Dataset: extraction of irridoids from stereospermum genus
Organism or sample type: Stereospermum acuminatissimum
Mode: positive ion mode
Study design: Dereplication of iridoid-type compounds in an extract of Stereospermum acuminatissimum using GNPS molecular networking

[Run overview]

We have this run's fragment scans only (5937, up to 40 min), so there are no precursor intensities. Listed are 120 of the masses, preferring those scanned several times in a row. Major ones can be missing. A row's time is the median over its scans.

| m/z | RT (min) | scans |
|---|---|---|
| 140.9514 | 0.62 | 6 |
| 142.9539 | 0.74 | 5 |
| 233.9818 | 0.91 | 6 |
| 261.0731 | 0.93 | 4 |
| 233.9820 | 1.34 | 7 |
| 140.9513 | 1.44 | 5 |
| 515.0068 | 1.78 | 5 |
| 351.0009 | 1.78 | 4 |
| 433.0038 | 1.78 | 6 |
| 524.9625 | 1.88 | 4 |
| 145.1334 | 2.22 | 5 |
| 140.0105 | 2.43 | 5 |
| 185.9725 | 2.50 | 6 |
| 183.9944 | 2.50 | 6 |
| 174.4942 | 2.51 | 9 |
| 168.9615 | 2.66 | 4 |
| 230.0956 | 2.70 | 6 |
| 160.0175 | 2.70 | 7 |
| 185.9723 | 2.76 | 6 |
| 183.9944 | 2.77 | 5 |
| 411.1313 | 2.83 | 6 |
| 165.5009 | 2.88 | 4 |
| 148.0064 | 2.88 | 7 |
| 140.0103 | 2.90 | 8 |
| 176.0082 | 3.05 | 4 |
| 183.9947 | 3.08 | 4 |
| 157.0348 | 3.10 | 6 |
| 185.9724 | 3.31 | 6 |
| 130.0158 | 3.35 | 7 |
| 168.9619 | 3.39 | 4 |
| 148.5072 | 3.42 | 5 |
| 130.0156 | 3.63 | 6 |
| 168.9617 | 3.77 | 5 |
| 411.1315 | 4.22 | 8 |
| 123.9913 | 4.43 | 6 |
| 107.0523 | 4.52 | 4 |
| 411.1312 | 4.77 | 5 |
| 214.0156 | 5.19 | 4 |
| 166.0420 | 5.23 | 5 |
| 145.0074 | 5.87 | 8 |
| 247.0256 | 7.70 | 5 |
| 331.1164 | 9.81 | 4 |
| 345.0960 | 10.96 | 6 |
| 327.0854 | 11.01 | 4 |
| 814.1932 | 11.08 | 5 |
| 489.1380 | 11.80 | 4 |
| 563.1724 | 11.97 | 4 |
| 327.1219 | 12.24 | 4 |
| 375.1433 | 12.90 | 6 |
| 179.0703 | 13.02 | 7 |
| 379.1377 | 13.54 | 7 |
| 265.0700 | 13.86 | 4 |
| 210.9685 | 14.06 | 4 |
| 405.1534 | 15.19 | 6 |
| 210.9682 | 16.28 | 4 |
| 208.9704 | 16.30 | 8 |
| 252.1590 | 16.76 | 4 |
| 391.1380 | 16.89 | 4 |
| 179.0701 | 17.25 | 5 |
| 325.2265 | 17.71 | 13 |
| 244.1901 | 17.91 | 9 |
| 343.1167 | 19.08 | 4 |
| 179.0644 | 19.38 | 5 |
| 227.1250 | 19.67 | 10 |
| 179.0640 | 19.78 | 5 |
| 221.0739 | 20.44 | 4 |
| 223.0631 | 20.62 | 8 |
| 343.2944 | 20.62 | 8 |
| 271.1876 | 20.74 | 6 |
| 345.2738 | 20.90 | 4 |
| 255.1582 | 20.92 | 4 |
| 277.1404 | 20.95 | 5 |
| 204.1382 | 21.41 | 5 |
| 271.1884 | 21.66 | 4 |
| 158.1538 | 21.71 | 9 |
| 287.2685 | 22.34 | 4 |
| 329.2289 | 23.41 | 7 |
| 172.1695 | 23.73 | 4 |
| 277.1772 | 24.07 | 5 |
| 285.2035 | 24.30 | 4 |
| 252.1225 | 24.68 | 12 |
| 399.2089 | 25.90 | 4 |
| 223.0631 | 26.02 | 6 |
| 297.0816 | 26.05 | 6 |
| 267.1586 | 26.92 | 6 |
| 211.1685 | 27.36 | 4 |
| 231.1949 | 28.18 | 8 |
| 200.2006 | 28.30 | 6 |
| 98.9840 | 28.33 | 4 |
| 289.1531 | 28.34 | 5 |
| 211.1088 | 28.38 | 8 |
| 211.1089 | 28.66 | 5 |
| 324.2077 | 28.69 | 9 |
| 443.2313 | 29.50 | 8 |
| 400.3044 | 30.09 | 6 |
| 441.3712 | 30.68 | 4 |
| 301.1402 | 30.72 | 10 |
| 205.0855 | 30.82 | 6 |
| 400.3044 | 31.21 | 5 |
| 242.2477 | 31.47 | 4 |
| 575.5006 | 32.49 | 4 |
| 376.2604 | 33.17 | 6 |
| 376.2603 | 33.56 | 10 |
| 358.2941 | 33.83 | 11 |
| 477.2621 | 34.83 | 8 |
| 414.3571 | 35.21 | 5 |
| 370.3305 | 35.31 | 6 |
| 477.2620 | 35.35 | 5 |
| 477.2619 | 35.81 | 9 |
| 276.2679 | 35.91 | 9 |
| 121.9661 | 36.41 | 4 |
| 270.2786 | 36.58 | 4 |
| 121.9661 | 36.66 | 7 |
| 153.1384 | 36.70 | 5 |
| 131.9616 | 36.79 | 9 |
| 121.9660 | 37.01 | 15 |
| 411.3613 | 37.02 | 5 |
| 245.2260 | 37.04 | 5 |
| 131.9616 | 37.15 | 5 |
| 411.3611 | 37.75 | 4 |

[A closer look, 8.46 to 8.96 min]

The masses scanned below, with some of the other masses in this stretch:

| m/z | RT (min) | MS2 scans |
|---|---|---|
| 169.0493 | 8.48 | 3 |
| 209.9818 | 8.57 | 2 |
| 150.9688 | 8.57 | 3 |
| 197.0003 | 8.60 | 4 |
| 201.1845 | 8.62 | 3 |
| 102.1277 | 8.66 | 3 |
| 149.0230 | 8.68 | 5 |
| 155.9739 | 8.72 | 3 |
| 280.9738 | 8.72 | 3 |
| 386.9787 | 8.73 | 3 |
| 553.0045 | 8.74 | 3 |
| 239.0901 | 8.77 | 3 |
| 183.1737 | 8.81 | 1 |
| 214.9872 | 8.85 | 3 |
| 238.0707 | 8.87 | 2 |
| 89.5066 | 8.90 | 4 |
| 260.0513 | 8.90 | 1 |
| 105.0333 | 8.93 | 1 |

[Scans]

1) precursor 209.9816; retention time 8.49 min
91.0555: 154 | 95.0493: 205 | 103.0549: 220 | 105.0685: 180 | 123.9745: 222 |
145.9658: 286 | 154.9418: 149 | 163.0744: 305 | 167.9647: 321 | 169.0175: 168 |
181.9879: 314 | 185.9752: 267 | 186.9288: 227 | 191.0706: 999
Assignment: Losses from the precursor: CO to 181.9879, CH2O2 + H2O to 145.9658.

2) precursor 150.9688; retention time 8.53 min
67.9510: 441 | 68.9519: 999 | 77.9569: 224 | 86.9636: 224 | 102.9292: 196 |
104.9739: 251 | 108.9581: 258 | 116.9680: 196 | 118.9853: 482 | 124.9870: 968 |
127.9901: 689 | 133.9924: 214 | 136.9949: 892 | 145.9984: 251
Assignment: Likely inorganic or metal-containing ion.

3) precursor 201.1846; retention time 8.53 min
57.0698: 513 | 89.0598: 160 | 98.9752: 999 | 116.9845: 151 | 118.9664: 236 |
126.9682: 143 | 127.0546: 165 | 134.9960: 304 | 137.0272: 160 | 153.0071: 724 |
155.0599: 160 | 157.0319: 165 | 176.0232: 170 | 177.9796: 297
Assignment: By mass alone: 89.0598 C4H9O2+, 57.0698 C4H9+. Possible markers: 89.0598 (polyethylene glycol unit).

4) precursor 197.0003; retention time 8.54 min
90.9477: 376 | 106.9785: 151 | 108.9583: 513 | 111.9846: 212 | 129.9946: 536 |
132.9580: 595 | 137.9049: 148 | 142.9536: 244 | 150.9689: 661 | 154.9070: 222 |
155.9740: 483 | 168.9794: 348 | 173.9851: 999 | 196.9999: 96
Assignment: Likely inorganic or metal-containing ion.

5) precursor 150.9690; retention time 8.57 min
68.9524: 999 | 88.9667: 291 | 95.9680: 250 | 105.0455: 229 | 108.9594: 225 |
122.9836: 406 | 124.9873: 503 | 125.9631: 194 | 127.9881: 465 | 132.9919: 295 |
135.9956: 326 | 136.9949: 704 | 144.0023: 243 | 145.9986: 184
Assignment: Likely inorganic or metal-containing ion. This scan alone may not settle the call.

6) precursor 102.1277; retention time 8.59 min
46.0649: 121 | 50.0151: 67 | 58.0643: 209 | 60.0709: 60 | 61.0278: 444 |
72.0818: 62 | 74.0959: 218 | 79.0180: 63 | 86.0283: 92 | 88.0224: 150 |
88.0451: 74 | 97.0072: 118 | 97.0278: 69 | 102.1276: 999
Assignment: Best ion formula, uncertain: C6H16N+.

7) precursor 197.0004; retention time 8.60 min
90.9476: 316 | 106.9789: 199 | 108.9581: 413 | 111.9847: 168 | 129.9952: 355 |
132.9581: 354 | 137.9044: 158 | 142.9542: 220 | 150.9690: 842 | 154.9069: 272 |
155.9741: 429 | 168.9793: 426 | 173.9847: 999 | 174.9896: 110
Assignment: Likely inorganic or metal-containing ion.

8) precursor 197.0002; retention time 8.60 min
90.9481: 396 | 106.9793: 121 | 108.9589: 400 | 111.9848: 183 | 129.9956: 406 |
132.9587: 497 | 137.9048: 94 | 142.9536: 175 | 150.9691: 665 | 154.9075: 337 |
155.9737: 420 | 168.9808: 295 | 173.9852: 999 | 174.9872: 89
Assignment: Likely inorganic or metal-containing ion.

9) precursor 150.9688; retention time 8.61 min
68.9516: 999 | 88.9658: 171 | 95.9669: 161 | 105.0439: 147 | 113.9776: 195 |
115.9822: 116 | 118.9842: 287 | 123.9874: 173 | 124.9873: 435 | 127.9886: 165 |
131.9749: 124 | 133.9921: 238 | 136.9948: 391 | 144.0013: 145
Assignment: Likely inorganic or metal-containing ion.

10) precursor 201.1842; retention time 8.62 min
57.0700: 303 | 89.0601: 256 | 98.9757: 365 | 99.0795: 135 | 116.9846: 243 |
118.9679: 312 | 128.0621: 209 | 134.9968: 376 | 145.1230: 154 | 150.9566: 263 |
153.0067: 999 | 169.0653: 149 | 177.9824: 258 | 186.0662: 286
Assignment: Best ion formula, uncertain: C12H25O2+. Much of the strong signal is not assigned to this ion.

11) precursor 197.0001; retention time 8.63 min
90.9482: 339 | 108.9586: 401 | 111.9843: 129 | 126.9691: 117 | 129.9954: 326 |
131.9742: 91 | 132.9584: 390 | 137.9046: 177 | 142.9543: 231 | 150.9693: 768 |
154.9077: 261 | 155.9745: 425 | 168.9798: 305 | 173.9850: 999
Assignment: Likely inorganic or metal-containing ion.

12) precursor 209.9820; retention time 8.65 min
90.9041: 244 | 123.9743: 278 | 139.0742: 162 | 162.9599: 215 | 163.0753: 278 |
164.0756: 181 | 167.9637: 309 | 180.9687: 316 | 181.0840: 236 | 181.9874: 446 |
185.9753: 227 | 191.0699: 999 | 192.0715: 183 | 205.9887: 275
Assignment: Losses from the precursor: CO to 181.9874.

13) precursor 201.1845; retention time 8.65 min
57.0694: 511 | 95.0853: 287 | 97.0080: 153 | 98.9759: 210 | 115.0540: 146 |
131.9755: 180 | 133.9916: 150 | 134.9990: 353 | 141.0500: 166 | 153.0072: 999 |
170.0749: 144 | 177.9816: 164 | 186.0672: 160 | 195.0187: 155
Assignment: Best ion formula, uncertain: C12H25O2+. Much of the strong signal is not assigned to this ion.

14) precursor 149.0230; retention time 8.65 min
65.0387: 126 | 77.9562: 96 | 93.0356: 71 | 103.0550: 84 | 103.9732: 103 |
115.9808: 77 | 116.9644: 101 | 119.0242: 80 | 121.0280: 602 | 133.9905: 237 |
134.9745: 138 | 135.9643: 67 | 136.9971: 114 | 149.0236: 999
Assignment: Composition C8H5O3+; not identified further.

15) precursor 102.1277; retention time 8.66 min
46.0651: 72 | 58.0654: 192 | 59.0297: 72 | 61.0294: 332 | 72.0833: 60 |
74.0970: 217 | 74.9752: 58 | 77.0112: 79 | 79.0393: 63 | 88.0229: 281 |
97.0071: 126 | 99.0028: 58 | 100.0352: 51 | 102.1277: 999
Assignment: Best ion formula, uncertain: C6H16N+. This scan alone may not settle the call.

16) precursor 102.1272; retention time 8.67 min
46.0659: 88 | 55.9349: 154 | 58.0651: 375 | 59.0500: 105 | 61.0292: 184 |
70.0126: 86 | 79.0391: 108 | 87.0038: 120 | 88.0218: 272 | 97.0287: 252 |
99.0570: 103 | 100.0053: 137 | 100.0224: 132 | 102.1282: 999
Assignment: Ion C6H16N+, likely [M+H]+ of C6H15N; structure open. Much of the strong signal is not assigned to this ion.

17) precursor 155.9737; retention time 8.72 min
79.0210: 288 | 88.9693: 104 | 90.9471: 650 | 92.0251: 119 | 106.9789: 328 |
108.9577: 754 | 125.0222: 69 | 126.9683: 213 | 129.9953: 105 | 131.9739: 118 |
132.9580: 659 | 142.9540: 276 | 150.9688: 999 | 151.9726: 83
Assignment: Likely inorganic or metal-containing ion.

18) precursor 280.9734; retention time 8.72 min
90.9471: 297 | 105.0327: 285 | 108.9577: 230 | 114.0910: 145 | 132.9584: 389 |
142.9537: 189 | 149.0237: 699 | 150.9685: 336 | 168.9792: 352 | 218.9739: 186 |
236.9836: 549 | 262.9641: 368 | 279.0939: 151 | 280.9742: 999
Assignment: Likely inorganic or metal-containing ion.

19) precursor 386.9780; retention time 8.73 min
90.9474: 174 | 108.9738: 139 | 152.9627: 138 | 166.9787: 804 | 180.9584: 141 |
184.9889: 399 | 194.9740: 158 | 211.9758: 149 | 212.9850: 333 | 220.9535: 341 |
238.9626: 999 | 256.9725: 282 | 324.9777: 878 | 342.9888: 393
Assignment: Best ion formula, uncertain: C17H10Cl2NaO5+.

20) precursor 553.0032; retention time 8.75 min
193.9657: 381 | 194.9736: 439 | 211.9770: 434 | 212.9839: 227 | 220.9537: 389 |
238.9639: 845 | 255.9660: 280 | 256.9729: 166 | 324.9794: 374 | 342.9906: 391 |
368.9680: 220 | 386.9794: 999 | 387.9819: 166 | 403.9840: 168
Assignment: Likely inorganic or metal-containing ion.

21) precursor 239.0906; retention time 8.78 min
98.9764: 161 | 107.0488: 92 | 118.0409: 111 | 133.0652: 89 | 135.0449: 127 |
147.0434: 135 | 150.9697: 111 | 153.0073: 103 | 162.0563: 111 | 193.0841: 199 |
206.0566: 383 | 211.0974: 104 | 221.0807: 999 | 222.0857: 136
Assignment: Composition C12H15O5+; not identified further.
Fragment ions:
107.0488 C7H7O+
118.0409 C8H6O+•
133.0652 C9H9O+
135.0449 C8H7O2+
147.0434 C9H7O2+ (loss of C3H8O3)
206.0566 C11H10O4+•
211.0974 C11H15O4+ (loss of CO)
221.0807 C12H13O4+ (loss of H2O)

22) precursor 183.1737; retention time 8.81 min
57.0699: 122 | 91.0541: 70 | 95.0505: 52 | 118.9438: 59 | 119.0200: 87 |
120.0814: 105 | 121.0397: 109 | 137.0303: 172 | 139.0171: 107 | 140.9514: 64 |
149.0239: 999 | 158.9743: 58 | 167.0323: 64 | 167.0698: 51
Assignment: By mass alone: 57.0699 C4H9+.

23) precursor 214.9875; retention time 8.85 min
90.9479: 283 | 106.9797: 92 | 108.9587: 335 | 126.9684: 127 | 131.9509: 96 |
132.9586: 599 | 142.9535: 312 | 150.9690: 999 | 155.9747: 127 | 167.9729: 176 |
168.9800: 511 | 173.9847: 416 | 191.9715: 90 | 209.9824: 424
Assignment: Likely inorganic or metal-containing ion.

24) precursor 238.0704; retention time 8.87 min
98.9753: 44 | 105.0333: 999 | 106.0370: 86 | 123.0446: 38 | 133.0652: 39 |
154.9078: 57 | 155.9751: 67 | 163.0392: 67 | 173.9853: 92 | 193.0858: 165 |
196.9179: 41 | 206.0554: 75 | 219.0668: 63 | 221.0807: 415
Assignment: Composition C11H12NO5+; not identified further.
Fragment ions:
105.0333 C7H5O+
163.0392 C9H7O3+ (loss of C2H5NO2)

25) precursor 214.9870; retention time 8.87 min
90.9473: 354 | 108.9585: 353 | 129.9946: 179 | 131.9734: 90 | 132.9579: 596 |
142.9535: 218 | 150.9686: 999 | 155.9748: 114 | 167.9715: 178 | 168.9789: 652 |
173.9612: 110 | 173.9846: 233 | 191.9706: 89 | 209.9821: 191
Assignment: Likely inorganic or metal-containing ion.

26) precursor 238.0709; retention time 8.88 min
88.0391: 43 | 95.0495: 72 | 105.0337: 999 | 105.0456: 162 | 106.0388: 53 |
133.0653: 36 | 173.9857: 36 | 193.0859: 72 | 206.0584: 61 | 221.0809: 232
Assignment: Composition C11H12NO5+; not identified further.
Fragment ions:
88.0391 C3H6NO2+
95.0495 C6H7O+
105.0337 C7H5O+

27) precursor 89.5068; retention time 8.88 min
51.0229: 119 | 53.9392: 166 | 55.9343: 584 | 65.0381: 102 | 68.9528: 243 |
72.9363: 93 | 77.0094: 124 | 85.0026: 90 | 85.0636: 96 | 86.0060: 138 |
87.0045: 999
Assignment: No confident match or formula.

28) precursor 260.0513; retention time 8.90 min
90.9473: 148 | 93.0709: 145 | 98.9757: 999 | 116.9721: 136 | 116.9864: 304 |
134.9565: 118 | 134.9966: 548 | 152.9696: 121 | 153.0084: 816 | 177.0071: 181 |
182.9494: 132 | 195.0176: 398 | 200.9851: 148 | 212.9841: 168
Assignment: Best ion formula, uncertain: C11H11NNaO5+. Another ion of the same compound would help confirm this. Much of the strong signal is not assigned to this ion.

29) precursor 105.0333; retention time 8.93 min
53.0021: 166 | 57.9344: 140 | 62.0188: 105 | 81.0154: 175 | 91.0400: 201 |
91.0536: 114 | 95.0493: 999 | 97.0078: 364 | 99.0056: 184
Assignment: Composition C7H5O+; not identified further. Possibly formed in the source.

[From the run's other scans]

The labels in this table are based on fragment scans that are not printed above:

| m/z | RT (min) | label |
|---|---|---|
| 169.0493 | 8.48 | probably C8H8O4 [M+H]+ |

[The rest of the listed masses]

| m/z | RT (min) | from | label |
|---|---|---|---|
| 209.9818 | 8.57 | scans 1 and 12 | unlabelled |
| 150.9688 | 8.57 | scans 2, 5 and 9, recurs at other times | probably an inorganic or metal-containing ion (perhaps background, or a peak's tail) |
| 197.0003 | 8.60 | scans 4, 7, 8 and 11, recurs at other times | probably an inorganic or metal-containing ion (perhaps background, or a peak's tail) |
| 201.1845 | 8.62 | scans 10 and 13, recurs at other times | tentatively C12H25O2+ (the spectrum may be mixed) (perhaps background, or a peak's tail) |
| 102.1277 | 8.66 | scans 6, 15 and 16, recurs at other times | probably C6H15N [M+H]+ (the spectrum may be mixed) (perhaps background, or a peak's tail) |
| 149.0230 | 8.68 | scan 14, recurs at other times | probably C8H5O3+ (perhaps background, or a peak's tail) |
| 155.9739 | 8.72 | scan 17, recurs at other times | probably an inorganic or metal-containing ion (perhaps background, or a peak's tail) |
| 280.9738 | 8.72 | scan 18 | probably an inorganic or metal-containing ion |
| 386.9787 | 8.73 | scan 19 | tentatively C17H10Cl2NaO5+ |
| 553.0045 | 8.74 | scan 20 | probably an inorganic or metal-containing ion |
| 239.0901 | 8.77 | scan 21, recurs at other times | C12H15O5+ (perhaps background, or a peak's tail) |
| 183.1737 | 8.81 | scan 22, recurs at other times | unlabelled (perhaps background, or a peak's tail) |
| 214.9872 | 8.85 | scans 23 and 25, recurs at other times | probably an inorganic or metal-containing ion (perhaps background, or a peak's tail) |
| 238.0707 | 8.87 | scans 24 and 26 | C11H12NO5+ |
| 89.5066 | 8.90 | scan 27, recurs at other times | unlabelled (perhaps background, or a peak's tail) |
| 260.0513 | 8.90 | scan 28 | tentatively C11H11NNaO5+ (the spectrum may be mixed) |
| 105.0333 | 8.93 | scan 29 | probably C7H5O+ |